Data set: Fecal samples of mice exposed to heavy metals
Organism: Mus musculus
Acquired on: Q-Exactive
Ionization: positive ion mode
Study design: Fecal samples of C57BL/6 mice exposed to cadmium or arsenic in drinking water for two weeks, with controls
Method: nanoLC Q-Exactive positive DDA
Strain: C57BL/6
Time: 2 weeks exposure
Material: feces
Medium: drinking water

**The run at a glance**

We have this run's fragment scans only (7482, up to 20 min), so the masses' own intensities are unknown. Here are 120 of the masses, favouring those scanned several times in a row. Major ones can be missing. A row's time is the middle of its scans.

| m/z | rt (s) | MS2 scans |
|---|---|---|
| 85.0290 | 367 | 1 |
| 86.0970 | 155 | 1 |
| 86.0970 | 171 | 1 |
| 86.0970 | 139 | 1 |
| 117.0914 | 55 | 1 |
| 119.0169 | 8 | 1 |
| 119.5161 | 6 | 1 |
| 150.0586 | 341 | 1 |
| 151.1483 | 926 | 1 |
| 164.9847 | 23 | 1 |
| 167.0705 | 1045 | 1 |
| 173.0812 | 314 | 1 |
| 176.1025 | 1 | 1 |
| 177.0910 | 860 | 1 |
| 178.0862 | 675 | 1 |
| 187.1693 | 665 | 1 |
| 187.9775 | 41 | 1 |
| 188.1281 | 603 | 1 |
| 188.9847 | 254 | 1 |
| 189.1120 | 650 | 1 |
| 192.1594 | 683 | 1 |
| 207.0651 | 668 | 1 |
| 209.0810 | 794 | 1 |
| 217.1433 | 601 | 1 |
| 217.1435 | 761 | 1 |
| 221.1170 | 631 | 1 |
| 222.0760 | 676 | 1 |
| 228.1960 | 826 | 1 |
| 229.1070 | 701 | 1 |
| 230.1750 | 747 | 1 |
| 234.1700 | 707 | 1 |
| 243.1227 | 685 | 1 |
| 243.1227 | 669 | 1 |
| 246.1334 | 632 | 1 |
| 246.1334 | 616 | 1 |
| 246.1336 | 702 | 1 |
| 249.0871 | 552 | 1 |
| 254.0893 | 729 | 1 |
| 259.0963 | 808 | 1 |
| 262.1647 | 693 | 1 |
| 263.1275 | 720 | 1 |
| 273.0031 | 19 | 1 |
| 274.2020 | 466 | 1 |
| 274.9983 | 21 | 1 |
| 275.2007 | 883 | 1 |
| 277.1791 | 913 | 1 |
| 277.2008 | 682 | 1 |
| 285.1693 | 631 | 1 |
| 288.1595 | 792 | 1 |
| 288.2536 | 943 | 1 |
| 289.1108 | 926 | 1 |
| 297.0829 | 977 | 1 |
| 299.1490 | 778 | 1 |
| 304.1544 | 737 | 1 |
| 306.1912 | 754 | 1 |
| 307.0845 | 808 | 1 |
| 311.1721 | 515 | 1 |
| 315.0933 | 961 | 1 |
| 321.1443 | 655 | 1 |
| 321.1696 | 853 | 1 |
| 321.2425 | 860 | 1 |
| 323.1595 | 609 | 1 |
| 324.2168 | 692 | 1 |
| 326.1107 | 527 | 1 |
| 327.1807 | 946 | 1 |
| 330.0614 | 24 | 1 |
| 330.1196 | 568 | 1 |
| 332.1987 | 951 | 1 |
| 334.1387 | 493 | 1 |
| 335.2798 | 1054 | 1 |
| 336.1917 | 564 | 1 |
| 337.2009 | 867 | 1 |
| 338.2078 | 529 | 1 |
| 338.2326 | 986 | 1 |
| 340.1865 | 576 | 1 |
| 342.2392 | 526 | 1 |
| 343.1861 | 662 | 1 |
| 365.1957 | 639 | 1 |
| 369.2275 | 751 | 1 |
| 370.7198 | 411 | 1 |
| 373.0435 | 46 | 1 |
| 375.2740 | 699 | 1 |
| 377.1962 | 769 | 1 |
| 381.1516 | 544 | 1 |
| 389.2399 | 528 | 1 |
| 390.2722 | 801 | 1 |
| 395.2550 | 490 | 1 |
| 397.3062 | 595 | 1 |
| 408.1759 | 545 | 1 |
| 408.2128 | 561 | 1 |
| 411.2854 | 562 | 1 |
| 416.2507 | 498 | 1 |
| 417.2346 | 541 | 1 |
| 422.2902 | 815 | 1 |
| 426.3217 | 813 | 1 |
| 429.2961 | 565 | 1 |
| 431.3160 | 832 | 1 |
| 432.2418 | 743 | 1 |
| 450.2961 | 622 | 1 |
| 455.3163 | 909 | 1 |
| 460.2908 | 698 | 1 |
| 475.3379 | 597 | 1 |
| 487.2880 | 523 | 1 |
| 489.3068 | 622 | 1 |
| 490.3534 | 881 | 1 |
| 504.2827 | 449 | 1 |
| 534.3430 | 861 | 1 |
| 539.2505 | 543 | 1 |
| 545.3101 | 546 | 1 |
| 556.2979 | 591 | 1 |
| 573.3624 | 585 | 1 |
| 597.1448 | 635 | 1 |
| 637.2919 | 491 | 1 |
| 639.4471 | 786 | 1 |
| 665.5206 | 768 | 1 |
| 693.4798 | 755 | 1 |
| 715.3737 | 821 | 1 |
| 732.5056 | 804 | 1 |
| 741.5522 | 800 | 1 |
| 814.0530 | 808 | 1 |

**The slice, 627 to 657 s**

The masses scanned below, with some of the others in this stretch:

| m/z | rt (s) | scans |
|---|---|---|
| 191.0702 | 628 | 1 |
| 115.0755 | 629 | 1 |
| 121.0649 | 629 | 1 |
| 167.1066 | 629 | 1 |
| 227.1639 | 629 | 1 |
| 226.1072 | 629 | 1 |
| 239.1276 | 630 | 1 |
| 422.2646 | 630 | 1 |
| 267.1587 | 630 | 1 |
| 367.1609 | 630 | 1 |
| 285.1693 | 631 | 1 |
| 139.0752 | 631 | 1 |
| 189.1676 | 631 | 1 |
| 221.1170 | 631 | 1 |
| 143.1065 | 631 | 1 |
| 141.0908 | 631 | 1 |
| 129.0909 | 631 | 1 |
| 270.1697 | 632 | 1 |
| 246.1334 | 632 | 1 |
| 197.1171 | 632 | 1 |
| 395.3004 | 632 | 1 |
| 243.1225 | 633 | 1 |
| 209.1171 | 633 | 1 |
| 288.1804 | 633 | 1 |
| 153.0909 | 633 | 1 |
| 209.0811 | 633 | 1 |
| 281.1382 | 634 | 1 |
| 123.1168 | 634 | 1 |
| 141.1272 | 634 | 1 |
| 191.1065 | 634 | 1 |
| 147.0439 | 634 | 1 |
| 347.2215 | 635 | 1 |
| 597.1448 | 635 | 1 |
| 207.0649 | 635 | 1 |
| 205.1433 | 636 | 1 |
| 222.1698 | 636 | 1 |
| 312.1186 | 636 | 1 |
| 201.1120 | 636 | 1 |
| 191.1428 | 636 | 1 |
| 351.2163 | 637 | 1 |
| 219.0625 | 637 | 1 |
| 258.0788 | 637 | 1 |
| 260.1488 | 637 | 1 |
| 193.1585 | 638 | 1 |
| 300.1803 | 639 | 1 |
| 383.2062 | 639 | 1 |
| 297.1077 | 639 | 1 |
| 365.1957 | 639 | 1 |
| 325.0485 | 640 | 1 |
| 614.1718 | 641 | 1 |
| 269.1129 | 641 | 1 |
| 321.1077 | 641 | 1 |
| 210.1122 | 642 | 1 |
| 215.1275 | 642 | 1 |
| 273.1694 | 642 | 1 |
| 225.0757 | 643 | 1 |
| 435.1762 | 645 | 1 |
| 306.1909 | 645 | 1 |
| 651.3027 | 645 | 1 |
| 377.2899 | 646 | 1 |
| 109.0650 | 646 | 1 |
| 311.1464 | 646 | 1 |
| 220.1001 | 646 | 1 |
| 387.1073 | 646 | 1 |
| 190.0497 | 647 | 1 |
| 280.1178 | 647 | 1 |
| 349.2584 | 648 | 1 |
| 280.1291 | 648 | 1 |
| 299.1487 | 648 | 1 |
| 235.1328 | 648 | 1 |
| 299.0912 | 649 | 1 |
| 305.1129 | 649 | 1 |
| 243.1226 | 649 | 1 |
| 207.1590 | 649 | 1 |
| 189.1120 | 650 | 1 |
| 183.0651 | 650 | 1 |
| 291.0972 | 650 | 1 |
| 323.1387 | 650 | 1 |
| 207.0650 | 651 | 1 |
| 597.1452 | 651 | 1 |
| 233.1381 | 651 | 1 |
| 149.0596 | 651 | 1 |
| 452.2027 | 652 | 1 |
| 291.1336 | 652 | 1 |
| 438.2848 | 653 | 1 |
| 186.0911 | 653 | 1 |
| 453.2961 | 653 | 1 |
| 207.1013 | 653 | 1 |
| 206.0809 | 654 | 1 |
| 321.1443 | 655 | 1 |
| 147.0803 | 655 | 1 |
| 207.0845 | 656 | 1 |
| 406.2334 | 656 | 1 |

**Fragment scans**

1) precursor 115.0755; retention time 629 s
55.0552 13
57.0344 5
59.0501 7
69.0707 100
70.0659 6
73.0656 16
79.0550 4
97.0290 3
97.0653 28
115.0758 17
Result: Ion formula C6H11O2+; adduct and structure open. Likely class: Lactones.
Fragment ions: 115.0758 precursor; 97.0653 C6H9O+ (loss of H2O); 73.0656 C4H9O+ (loss of C2H2O); 69.0707 C5H9+ (loss of CH2O2); 59.0501 C3H7O+ (loss of C3H4O); 57.0344 C3H5O+ (loss of C3H6O); 55.0552 C4H7+ (loss of C2H4O2)

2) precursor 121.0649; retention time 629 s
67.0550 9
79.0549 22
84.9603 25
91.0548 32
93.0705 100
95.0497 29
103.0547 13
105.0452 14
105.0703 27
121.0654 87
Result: Ion formula C8H9O+; adduct and structure open.
Fragment ions: 121.0654 precursor; 103.0547 C8H7+ (loss of H2O); 95.0497 C6H7O+ (loss of C2H2); 93.0705 C7H9+ (loss of CO); 91.0548 C7H7+ (loss of CH2O); 79.0549 C6H7+ (loss of C2H2O); 67.0550 C5H7+ (loss of C3H2O)

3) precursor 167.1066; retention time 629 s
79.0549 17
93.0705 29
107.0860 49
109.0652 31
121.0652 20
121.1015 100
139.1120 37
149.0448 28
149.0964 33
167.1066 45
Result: Ion formula C10H15O2+; adduct and structure open.
Fragment ions: 167.1066 precursor; 149.0964 C10H13O+ (loss of H2O); 139.1120 C9H15O+ (loss of CO); 121.1015 C9H13+ (loss of CH2O2); 121.0652 C8H9O+ (loss of C2H6O); 109.0652 C7H9O+ (loss of C3H6O); 107.0860 C8H11+ (loss of C2H4O2); 93.0705 C7H9+ (loss of C3H6O2); 79.0549 C6H7+ (loss of C4H8O2)

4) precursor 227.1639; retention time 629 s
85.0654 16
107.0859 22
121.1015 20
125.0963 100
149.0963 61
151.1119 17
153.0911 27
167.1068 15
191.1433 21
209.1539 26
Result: Likely formula C13H22O3 ([M+H]+, ion C13H23O3+).
Fragment ions: 209.1539 C13H21O2+ (loss of H2O); 191.1433 C13H19O+ (loss of 2 H2O); 167.1068 C10H15O2+ (loss of C3H8O); 153.0911 C9H13O2+ (loss of C4H10O); 151.1119 C10H15O+ (loss of C3H8O2); 149.0963 C10H13O+; 125.0963 C8H13O+ (loss of C5H10O2); 121.1015 C9H13+ (loss of C4H10O3); 107.0859 C8H11+ (loss of C5H12O3); 85.0654 C5H9O+ (loss of C8H14O2)

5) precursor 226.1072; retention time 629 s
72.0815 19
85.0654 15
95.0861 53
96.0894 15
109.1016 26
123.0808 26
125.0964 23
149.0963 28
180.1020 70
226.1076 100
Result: Best ion formula, uncertain: C11H16NO4+.
Fragment ions: 226.1076 precursor; 180.1020 C10H14NO2+ (loss of CH2O2); 149.0963 C10H13O+ (loss of CH3NO3); 125.0964 C8H13O+ (loss of C3H3NO3); 123.0808 C8H11O+ (loss of C3H5NO3); 109.1016 C8H13+ (loss of C3H3NO4); 95.0861 C7H11+ (loss of C4H5NO4); 85.0654 C5H9O+ (loss of C6H7NO3); 72.0815 C4H10N+ (loss of C7H6O4)

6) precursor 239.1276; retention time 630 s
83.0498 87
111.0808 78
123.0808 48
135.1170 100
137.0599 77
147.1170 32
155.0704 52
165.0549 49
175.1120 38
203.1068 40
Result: Best ion formula, uncertain: C13H19O4+.
Fragment ions: 203.1068 C13H15O2+ (loss of 2 H2O); 175.1120 C12H15O+ (loss of CH2O2 + H2O); 165.0549 C9H9O3+ (loss of C4H10O); 155.0704 C8H11O3+ (loss of C5H8O); 147.1170 C11H15+ (loss of C2H4O4); 137.0599 C8H9O2+ (loss of C5H10O2); 135.1170 C10H15+ (loss of C3H4O4); 123.0808 C8H11O+ (loss of C5H8O3); 111.0808 C7H11O+ (loss of C6H8O3); 83.0498 C5H7O+ (loss of C8H12O3)

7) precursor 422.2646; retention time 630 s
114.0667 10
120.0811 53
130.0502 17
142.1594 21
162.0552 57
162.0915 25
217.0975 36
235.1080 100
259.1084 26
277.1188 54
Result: Candidate ion formulas, none certain: C22H36N3O5+, score 0.55. If right, neutral C22H35N3O5, [M+H]+. Under C22H36N3O5+: assigned ions: 277.1188 C14H17N2O4+, 235.1080 C12H15N2O3+, 217.0975 C12H13N2O2+, 162.0915 C10H12NO+, 162.0552 C9H8NO2+, 142.1594 C9H20N+, 130.0502 C5H8NO3+, 120.0811 C8H10N+, 114.0667 C4H8N3O+. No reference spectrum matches.

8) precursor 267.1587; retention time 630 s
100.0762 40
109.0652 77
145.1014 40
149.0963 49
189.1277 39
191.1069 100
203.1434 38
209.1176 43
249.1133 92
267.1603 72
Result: Ion formula C15H23O4+; adduct and structure open.
Ranked candidates: CC1=COC2OC3(C)CCC4C(C)CCC1C24OO3 as [M+H]+: 0.09; Dihydroartemisinin, CC1CCC2C(C)C(O)OC3OC4(C)CCC1C32OO4 as [M+H-H2O]+: 0.04; Deoxyartemisinin, CC1CCC2C(C)C(=O)OC3OC4(C)CCC1C32O4 as [M+H]+: 0.04; other: 0.83
Fragment ions: 267.1603 precursor; 209.1176 C12H17O3+ (loss of C3H6O); 203.1434 C14H19O+ (loss of CH2O2 + H2O); 191.1069 C12H15O2+ (loss of C3H8O2); 189.1277 C13H17O+ (loss of C2H6O3); 149.0963 C10H13O+ (loss of C5H10O3); 145.1014 C11H13+ (loss of C4H10O4); 109.0652 C7H9O+ (loss of C8H14O3)

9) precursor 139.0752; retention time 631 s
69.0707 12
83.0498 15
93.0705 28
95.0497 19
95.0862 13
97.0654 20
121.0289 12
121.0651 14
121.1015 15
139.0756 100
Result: Ion formula C8H11O2+; adduct and structure open.
Fragment ions: 139.0756 precursor; 121.0651 C8H9O+ (loss of H2O); 97.0654 C6H9O+ (loss of C2H2O); 95.0862 C7H11+ (loss of CO2); 95.0497 C6H7O+ (loss of C2H4O); 93.0705 C7H9+ (loss of CH2O2); 83.0498 C5H7O+ (loss of C3H4O); 69.0707 C5H9+ (loss of C3H2O2)

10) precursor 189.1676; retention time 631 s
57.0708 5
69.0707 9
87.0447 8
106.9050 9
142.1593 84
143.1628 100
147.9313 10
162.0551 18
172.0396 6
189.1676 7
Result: Ion formula C10H22NO2+; adduct and structure open. The selected precursor is its M+1 isotope peak.

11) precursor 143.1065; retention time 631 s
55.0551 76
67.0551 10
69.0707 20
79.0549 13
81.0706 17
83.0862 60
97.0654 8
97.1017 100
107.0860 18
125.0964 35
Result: Likely formula C8H14O2 ([M+H]+, ion C8H15O2+).
Fragment ions: 125.0964 C8H13O+ (loss of H2O); 107.0860 C8H11+ (loss of 2 H2O); 97.1017 C7H13+ (loss of CH2O2); 97.0654 C6H9O+ (loss of C2H6O); 83.0862 C6H11+ (loss of C2H4O2); 81.0706 C6H9+ (loss of C2H6O2); 79.0549 C6H7+; 69.0707 C5H9+ (loss of C3H6O2); 67.0551 C5H7+ (loss of C3H8O2); 55.0551 C4H7+ (loss of C4H8O2)

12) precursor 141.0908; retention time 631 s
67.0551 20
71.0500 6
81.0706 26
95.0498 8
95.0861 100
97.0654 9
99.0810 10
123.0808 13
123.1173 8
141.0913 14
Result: Likely formula C8H12O2 ([M+H]+, ion C8H13O2+).
Fragment ions: 141.0913 precursor; 123.0808 C8H11O+ (loss of H2O); 99.0810 C6H11O+ (loss of C2H2O); 97.0654 C6H9O+ (loss of C2H4O); 95.0861 C7H11+ (loss of CH2O2); 95.0498 C6H7O+ (loss of C2H6O); 81.0706 C6H9+ (loss of C2H4O2); 71.0500 C4H7O+ (loss of C4H6O); 67.0551 C5H7+ (loss of C3H6O2)

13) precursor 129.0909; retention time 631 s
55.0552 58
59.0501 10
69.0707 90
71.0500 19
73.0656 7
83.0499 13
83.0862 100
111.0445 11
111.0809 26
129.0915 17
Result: Likely formula C7H12O2 ([M+H]+, ion C7H13O2+).
Fragment ions: 129.0915 precursor; 111.0809 C7H11O+ (loss of H2O); 83.0862 C6H11+ (loss of CH2O2); 83.0499 C5H7O+ (loss of C2H6O); 73.0656 C4H9O+ (loss of C3H4O); 71.0500 C4H7O+ (loss of C3H6O); 69.0707 C5H9+ (loss of C2H4O2); 59.0501 C3H7O+ (loss of C4H6O); 55.0552 C4H7+ (loss of C3H6O2)

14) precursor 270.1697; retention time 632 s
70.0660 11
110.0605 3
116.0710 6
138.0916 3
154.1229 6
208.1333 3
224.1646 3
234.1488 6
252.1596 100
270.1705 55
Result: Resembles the [M+H]+ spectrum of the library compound (CCCCCC(O)C=CCN1CCCC1C(=O)O, m/z 256.1907); the precursor differs by +O -H2. Ion C14H24NO4+, neutral C14H23NO4. Most simply CH2 oxidized to a carbonyl, position undetermined. The formula is firmer than the structure.
Fragment ions: 270.1705 precursor; 252.1596 C14H22NO3+ (loss of H2O); 224.1646 C13H22NO2+ (loss of CH2O2); 116.0710 C5H10NO2+ (loss of C9H14O2); 70.0660 C4H8N+

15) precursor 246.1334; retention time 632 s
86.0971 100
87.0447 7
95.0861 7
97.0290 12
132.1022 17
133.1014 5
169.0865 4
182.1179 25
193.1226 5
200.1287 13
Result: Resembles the [M+H]+ spectrum of 3-hydroxypentanoyl leucine (CCC(O)CC(=O)NC(CC(C)C)C(=O)O, m/z 232.1543); the precursor differs by +O -H2. That gives C11H19NO5 ([M+H]+). The scaffold is a hypothesis.
Fragment ions: 200.1287 C10H18NO3+ (loss of CH2O2); 182.1179 C10H16NO2+ (loss of CH2O2 + H2O); 132.1022 C6H14NO2+ (loss of C5H6O3); 97.0290 C5H5O2+ (loss of C6H15NO3); 86.0971 C5H12N+ (loss of C6H8O5)

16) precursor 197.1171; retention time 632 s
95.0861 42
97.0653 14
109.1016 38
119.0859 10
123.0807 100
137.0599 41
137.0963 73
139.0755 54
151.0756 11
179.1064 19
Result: Ion formula C11H17O3+; adduct and structure open.
Fragment ions: 179.1064 C11H15O2+ (loss of H2O); 151.0756 C9H11O2+ (loss of C2H6O); 139.0755 C8H11O2+ (loss of C3H6O); 137.0963 C9H13O+ (loss of C2H4O2); 137.0599 C8H9O2+ (loss of C3H8O); 123.0807 C8H11O+ (loss of C3H6O2); 119.0859 C9H11+ (loss of C2H6O3); 109.1016 C8H13+ (loss of C3H4O3); 97.0653 C6H9O+ (loss of C5H8O2); 95.0861 C7H11+ (loss of C4H6O3)

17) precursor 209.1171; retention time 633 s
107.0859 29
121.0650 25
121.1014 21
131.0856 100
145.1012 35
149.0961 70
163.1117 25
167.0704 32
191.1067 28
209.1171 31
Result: Ion formula C12H17O3+; adduct and structure open.
Fragment ions: 209.1171 precursor; 191.1067 C12H15O2+ (loss of H2O); 167.0704 C9H11O3+ (loss of C3H6); 163.1117 C11H15O+ (loss of CH2O2); 149.0961 C10H13O+ (loss of C2H4O2); 145.1012 C11H13+ (loss of CH2O2 + H2O); 131.0856 C10H11+ (loss of C2H6O3); 121.1014 C9H13+ (loss of C3H4O3); 121.0650 C8H9O+ (loss of C4H8O2); 107.0859 C8H11+ (loss of C4H6O3)

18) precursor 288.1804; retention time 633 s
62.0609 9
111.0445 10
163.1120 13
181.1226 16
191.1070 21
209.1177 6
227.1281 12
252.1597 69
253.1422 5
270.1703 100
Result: Likely formula C14H25NO5 ([M+H]+, ion C14H26NO5+).
Ranked candidates for C14H25NO5 [M+H]+: O=C(O)CCCCCCCC(=O)CCC(=O)NCCO: 0.31; other: 0.69
Fragment ions: 270.1703 C14H24NO4+ (loss of H2O); 252.1597 C14H22NO3+ (loss of 2 H2O); 227.1281 C12H19O4+ (loss of C2H7NO); 209.1177 C12H17O3+; 191.1070 C12H15O2+; 181.1226 C11H17O2+ (loss of C3H9NO3); 163.1120 C11H15O+; 111.0445 C6H7O2+ (loss of C8H19NO3); 62.0609 C2H8NO+

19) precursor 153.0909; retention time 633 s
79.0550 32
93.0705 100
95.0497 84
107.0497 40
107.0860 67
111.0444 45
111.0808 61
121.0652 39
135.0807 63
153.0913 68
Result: Ion formula C9H13O2+; adduct and structure open.
Fragment ions: 153.0913 precursor; 135.0807 C9H11O+ (loss of H2O); 121.0652 C8H9O+ (loss of CH4O); 111.0808 C7H11O+ (loss of C2H2O); 111.0444 C6H7O2+ (loss of C3H6); 107.0860 C8H11+ (loss of CH2O2); 107.0497 C7H7O+ (loss of C2H6O); 95.0497 C6H7O+ (loss of C3H6O); 93.0705 C7H9+ (loss of C2H4O2); 79.0550 C6H7+ (loss of C3H6O2)

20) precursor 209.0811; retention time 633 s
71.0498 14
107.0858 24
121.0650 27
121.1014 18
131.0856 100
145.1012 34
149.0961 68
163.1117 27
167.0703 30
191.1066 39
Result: Ion formula C11H13O4+; adduct and structure open.
Fragment ions: 167.0703 C9H11O3+ (loss of C2H2O); 131.0856 C10H11+ (loss of CH2O4); 121.1014 C9H13+ (loss of C2O4); 121.0650 C8H9O+ (loss of C3H4O3); 107.0858 C8H11+ (loss of C3H2O4); 71.0498 C4H7O+ (loss of C7H6O3)

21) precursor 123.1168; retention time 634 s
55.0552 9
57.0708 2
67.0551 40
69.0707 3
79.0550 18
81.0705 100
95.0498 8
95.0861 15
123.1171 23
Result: Ion formula C9H15+; adduct and structure open. Possibly formed in the source.
Fragment ions: 123.1171 precursor; 95.0861 C7H11+ (loss of C2H4); 81.0705 C6H9+ (loss of C3H6); 79.0550 C6H7+ (loss of C3H8); 67.0551 C5H7+ (loss of C4H8); 55.0552 C4H7+ (loss of C5H8)

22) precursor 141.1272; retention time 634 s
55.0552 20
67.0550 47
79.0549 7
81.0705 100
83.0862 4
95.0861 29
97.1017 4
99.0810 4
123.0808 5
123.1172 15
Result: Ion formula C9H17O+; adduct and structure open. Possibly formed in the source.
Fragment ions: 123.1172 C9H15+ (loss of H2O); 99.0810 C6H11O+ (loss of C3H6); 97.1017 C7H13+ (loss of C2H4O); 95.0861 C7H11+ (loss of C2H6O); 83.0862 C6H11+ (loss of C3H6O); 81.0705 C6H9+ (loss of C3H8O); 79.0549 C6H7+; 67.0550 C5H7+ (loss of C4H10O); 55.0552 C4H7+ (loss of C5H10O)

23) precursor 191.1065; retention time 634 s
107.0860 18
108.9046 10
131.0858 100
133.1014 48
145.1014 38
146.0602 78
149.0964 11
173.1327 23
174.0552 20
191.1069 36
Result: Ion formula C12H15O2+; adduct and structure open.
Fragment ions: 191.1069 precursor; 149.0964 C10H13O+ (loss of C2H2O); 145.1014 C11H13+ (loss of CH2O2); 133.1014 C10H13+ (loss of C2H2O2); 131.0858 C10H11+ (loss of C2H4O2); 107.0860 C8H11+ (loss of C4H4O2)

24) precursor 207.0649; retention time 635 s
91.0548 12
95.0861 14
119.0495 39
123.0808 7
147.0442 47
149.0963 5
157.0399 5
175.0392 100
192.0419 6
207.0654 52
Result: Ion formula C11H11O4+; adduct and structure open. Likely class: Cinnamic acids and derivatives.
Fragment ions: 207.0654 precursor; 175.0392 C10H7O3+ (loss of CH4O); 147.0442 C9H7O2+ (loss of C2H4O2); 123.0808 C8H11O+ (loss of C3O3); 119.0495 C8H7O+ (loss of C3H4O3); 91.0548 C7H7+ (loss of C4H4O4)

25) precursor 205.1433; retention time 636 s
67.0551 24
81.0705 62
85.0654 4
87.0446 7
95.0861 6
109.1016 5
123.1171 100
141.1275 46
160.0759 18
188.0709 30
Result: Likely formula C10H20O4 ([M+H]+, ion C10H21O4+).
Ranked candidates for C10H20O4 [M+H]+: 2,10-dihydroxydecanoic acid, O=C(O)C(O)CCCCCCCCO: 0.15; other: 0.85
Fragment ions: 141.1275 C9H17O+ (loss of CH2O2 + H2O); 123.1171 C9H15+; 109.1016 C8H13+; 95.0861 C7H11+; 87.0446 C4H7O2+ (loss of C6H14O2); 85.0654 C5H9O+ (loss of C5H12O3); 81.0705 C6H9+; 67.0551 C5H7+

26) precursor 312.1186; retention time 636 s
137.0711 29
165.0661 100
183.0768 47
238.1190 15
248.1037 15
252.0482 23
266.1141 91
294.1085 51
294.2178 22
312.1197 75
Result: Formula C13H17N3O6 ([M+H]+), rings plus double bonds: 7. No structure assigned.
Fragment ions: 312.1197 precursor; 294.1085 C13H16N3O5+ (loss of H2O); 266.1141 C12H16N3O4+ (loss of CH2O2); 248.1037 C12H14N3O3+ (loss of CH2O2 + H2O); 238.1190 C11H16N3O3+ (loss of C2H2O3); 183.0768 C8H11N2O3+ (loss of C5H7NO3); 165.0661 C8H9N2O2+ (loss of C5H9NO4); 137.0711 C7H9N2O+ (loss of C6H9NO5)

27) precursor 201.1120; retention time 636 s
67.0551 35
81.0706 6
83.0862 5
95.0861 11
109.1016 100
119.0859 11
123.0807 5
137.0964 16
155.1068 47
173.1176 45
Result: Ion formula C10H17O4+; adduct and structure open.
Fragment ions: 173.1176 C9H17O3+ (loss of CO); 155.1068 C9H15O2+ (loss of CH2O2); 137.0964 C9H13O+ (loss of CH2O2 + H2O); 123.0807 C8H11O+ (loss of C2H6O3); 119.0859 C9H11+; 109.1016 C8H13+ (loss of C2H4O4); 95.0861 C7H11+ (loss of C3H6O4); 83.0862 C6H11+ (loss of C4H6O4); 81.0706 C6H9+ (loss of C4H8O4); 67.0551 C5H7+ (loss of C5H10O4)

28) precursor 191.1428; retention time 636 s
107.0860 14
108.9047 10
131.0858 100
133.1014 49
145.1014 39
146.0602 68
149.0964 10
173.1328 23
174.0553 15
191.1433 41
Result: Ion formula C13H19O+; adduct and structure open.
Fragment ions: 191.1433 precursor; 173.1328 C13H17+ (loss of H2O); 149.0964 C10H13O+ (loss of C3H6); 145.1014 C11H13+ (loss of C2H6O); 133.1014 C10H13+ (loss of C3H6O); 131.0858 C10H11+ (loss of C3H8O); 107.0860 C8H11+ (loss of C5H8O)

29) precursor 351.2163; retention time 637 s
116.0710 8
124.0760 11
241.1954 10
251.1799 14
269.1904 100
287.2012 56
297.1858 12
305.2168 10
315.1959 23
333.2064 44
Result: Ion formula C20H31O5+; adduct and structure open.
Fragment ions: 333.2064 C20H29O4+ (loss of H2O); 315.1959 C20H27O3+ (loss of 2 H2O); 297.1858 C20H25O2+ (loss of 3 H2O); 287.2012 C19H27O2+ (loss of CH2O2 + H2O); 269.1904 C19H25O+; 251.1799 C19H23+; 241.1954 C18H25+ (loss of C2H6O5)

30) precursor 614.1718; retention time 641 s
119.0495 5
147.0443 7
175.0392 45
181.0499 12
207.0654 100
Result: Likely formula C26H28O16 ([M+NH4]+, ion C26H32NO16+). Likely class: Organooxygen compounds.
Fragment ions: 207.0654 C11H11O4+; 181.0499 C9H9O4+; 175.0392 C10H7O3+; 147.0443 C9H7O2+; 119.0495 C8H7O+

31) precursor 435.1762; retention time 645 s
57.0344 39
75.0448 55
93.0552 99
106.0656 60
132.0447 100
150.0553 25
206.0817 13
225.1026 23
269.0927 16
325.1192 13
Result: Likely formula C21H26N2O8 ([M+H]+, ion C21H27N2O8+). Likely class: Benzene and substituted derivatives.
Ranked candidates for C21H26N2O8 [M+H]+: O=C(Nc1ccc(Cc2ccc(NC(=O)OC(CO)CO)cc2)cc1)OC(CO)CO: 0.10; O=C(Nc1ccc(Cc2ccc(NC(=O)OCC(O)CO)cc2)cc1)OCC(O)CO (in silico): 0.09; other: 0.81
Fragment ions: 325.1192 C18H17N2O4+; 269.0927 C15H13N2O3+ (loss of C6H14O5); 225.1026 C14H13N2O+; 206.0817 C11H12NO3+; 150.0553 C8H8NO2+; 132.0447 C8H6NO+; 106.0656 C7H8N+; 93.0552 C3H9O3+; 75.0448 C3H7O2+; 57.0344 C3H5O+

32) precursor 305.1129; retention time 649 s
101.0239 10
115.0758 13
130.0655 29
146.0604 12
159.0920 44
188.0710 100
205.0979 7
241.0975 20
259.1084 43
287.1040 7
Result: C15H16N2O5, seen as [M+H]+. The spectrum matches 2-(3-carboxypropanoylamino)-3-indol-3-ylpropanoic acid, O=C(O)CCC(=O)NC(Cc1c[nH]c2ccccc12)C(=O)O (MSI level 2). Isomers are not excluded. Compound class: Carboxylic acids and derivatives.
Fragment ions: 287.1040 C15H15N2O4+ (loss of H2O); 259.1084 C14H15N2O3+ (loss of CH2O2); 241.0975 C14H13N2O2+ (loss of CH2O2 + H2O); 205.0979 C11H13N2O2+ (piece *NC(Cc1c[nH]c2ccccc12)C(=O)O); 188.0710 C11H10NO2+ (piece *C(Cc1c[nH]c2ccccc12)C(=O)O); 159.0920 C10H11N2+ tryptophan immonium; 146.0604 C9H8NO+ (loss of C6H9NO4); 130.0655 C9H8N+ indolylmethyl (quinolinium); 101.0239 C4H5O3+ (piece *C(=O)CCC(=O)O)

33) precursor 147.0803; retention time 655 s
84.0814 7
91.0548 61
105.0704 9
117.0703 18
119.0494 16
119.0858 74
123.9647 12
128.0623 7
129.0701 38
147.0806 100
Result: Ion formula C10H11O+; adduct and structure open. Likely class: Benzene and substituted derivatives.
Fragment ions: 147.0806 precursor; 129.0701 C10H9+ (loss of H2O); 119.0858 C9H11+ (loss of CO); 119.0494 C8H7O+ (loss of C2H4); 117.0703 C9H9+ (loss of CH2O); 105.0704 C8H9+ (loss of C2H2O); 91.0548 C7H7+ (loss of C3H4O)

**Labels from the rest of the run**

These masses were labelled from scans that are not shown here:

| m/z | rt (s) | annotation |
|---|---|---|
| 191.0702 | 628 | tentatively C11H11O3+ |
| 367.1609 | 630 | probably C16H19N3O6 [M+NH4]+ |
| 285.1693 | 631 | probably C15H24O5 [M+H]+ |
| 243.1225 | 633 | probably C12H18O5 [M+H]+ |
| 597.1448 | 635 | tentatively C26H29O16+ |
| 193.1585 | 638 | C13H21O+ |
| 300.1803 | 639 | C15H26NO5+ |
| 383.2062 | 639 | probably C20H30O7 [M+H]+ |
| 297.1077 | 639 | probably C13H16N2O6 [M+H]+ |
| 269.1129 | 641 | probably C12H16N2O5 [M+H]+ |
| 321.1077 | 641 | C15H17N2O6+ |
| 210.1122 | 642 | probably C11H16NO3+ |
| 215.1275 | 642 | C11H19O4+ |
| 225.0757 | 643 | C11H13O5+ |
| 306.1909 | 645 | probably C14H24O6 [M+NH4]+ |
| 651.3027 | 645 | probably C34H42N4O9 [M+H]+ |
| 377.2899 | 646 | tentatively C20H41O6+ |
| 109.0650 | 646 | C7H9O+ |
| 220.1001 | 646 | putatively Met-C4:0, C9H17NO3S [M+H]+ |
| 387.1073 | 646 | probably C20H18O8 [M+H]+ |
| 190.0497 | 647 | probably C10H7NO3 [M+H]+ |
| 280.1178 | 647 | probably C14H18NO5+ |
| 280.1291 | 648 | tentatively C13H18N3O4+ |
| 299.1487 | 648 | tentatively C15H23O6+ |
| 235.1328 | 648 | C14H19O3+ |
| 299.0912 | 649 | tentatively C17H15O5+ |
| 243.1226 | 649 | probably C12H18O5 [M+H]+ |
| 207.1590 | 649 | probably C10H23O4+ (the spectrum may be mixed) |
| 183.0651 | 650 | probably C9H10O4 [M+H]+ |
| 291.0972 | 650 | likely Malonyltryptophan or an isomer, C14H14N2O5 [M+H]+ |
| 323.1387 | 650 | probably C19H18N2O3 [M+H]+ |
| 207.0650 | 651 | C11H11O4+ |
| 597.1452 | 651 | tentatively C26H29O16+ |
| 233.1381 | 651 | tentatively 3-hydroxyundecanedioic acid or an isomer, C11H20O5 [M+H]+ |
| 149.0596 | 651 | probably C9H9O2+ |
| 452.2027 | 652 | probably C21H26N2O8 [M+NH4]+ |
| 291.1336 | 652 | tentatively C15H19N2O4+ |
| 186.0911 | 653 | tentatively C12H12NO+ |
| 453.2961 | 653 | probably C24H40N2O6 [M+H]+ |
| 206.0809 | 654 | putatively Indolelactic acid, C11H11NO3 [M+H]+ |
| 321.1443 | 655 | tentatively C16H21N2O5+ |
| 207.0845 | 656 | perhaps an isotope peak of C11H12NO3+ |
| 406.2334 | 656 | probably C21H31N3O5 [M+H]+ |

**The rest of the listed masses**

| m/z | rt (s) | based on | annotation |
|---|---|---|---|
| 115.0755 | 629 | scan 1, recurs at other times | C6H11O2+ (perhaps background, or a peak's tail) |
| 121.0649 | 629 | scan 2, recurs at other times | C8H9O+ (perhaps background, or a peak's tail) |
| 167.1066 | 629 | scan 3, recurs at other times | C10H15O2+ (perhaps background, or a peak's tail) |
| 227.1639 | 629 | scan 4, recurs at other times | probably C13H22O3 [M+H]+ (perhaps background, or a peak's tail) |
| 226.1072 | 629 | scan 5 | tentatively C11H16NO4+ |
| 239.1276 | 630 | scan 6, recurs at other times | tentatively C13H19O4+ (perhaps background, or a peak's tail) |
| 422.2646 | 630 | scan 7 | not assigned |
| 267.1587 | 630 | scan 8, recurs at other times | C15H23O4+ (perhaps background, or a peak's tail) |
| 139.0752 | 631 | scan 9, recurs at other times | C8H11O2+ (perhaps background, or a peak's tail) |
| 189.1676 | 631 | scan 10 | perhaps an isotope peak of C10H22NO2+ |
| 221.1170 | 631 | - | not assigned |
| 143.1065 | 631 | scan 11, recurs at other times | probably C8H14O2 [M+H]+ (perhaps background, or a peak's tail) |
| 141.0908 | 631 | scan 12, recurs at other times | probably C8H12O2 [M+H]+ (perhaps background, or a peak's tail) |
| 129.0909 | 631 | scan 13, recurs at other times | probably C7H12O2 [M+H]+ (perhaps background, or a peak's tail) |
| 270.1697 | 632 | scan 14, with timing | probably [M+H-H2O]+ of the molecule that gives 288.1804 (C14H25NO5) |
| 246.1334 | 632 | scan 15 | probably C11H19NO5 [M+H]+ |
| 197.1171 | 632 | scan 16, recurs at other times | C11H17O3+ (perhaps background, or a peak's tail) |
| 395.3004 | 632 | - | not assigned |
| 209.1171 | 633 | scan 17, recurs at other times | C12H17O3+ (perhaps background, or a peak's tail) |
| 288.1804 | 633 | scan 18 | probably C14H25NO5 [M+H]+ |
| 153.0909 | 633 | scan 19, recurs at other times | C9H13O2+ (perhaps background, or a peak's tail) |
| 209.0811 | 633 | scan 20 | C11H13O4+ |
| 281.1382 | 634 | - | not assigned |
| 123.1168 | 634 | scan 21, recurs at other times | C9H15+ (perhaps background, or a peak's tail) |
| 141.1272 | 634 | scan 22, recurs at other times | C9H17O+ (perhaps background, or a peak's tail) |
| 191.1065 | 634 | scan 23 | C12H15O2+ |
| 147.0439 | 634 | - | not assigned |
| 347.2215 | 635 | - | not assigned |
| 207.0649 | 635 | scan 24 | C11H11O4+ |
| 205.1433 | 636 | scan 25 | probably C10H20O4 [M+H]+ |
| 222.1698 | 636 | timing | probably [M+NH4]+ of the molecule that gives 205.1433 (C10H20O4) |
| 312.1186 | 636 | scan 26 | probably C13H17N3O6 [M+H]+ |
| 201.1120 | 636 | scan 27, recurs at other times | C10H17O4+ (perhaps background, or a peak's tail) |
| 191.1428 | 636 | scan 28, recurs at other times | C13H19O+ (perhaps background, or a peak's tail) |
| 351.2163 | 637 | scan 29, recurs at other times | C20H31O5+ (perhaps background, or a peak's tail) |
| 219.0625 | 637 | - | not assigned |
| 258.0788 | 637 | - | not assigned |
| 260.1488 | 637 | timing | probably [M+NH4]+ of the molecule that gives 243.1225 (C12H18O5) |
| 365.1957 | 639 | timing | probably [M+H-H2O]+ of the molecule that gives 383.2062 (C20H30O7) |
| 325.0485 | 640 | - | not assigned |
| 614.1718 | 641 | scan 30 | probably C26H28O16 [M+NH4]+ |
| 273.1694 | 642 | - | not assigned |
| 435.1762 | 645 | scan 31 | probably C21H26N2O8 [M+H]+ |
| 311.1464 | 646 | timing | probably [M+Na]+ of the molecule that gives 306.1909 (C14H24O6) |
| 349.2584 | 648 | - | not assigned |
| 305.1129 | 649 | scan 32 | putatively 2-(3-carboxypropanoylamino)-3-indol-3-ylpropanoic acid, C15H16N2O5 [M+H]+ |
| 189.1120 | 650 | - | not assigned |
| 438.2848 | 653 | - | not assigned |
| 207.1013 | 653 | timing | probably [M+H-2H2O]+ of the molecule that gives 243.1226 (C12H18O5) |
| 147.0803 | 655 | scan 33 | C10H11O+ |

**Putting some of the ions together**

- At 633 s, 2 masses probably come from one molecule, C12H18O5: 243.1225 [M+H]+ and 260.1488 [M+NH4]+.
- At 633 s, 2 masses probably come from one molecule, C14H25NO5: 288.1804 [M+H]+ and 270.1697 [M+H-H2O]+.
- At 636 s, 2 masses probably come from one molecule, C10H20O4: 205.1433 [M+H]+ and 222.1698 [M+NH4]+.
- At 639 s, 2 masses probably come from one molecule, C20H30O7: 383.2062 [M+H]+ and 365.1957 [M+H-H2O]+.
- At 645 s, 2 masses probably come from one molecule, C14H24O6: 306.1909 [M+NH4]+ and 311.1464 [M+Na]+.
- At 649 s, 2 masses probably come from one molecule, C12H18O5: 243.1226 [M+H]+ and 207.1013 [M+H-2H2O]+.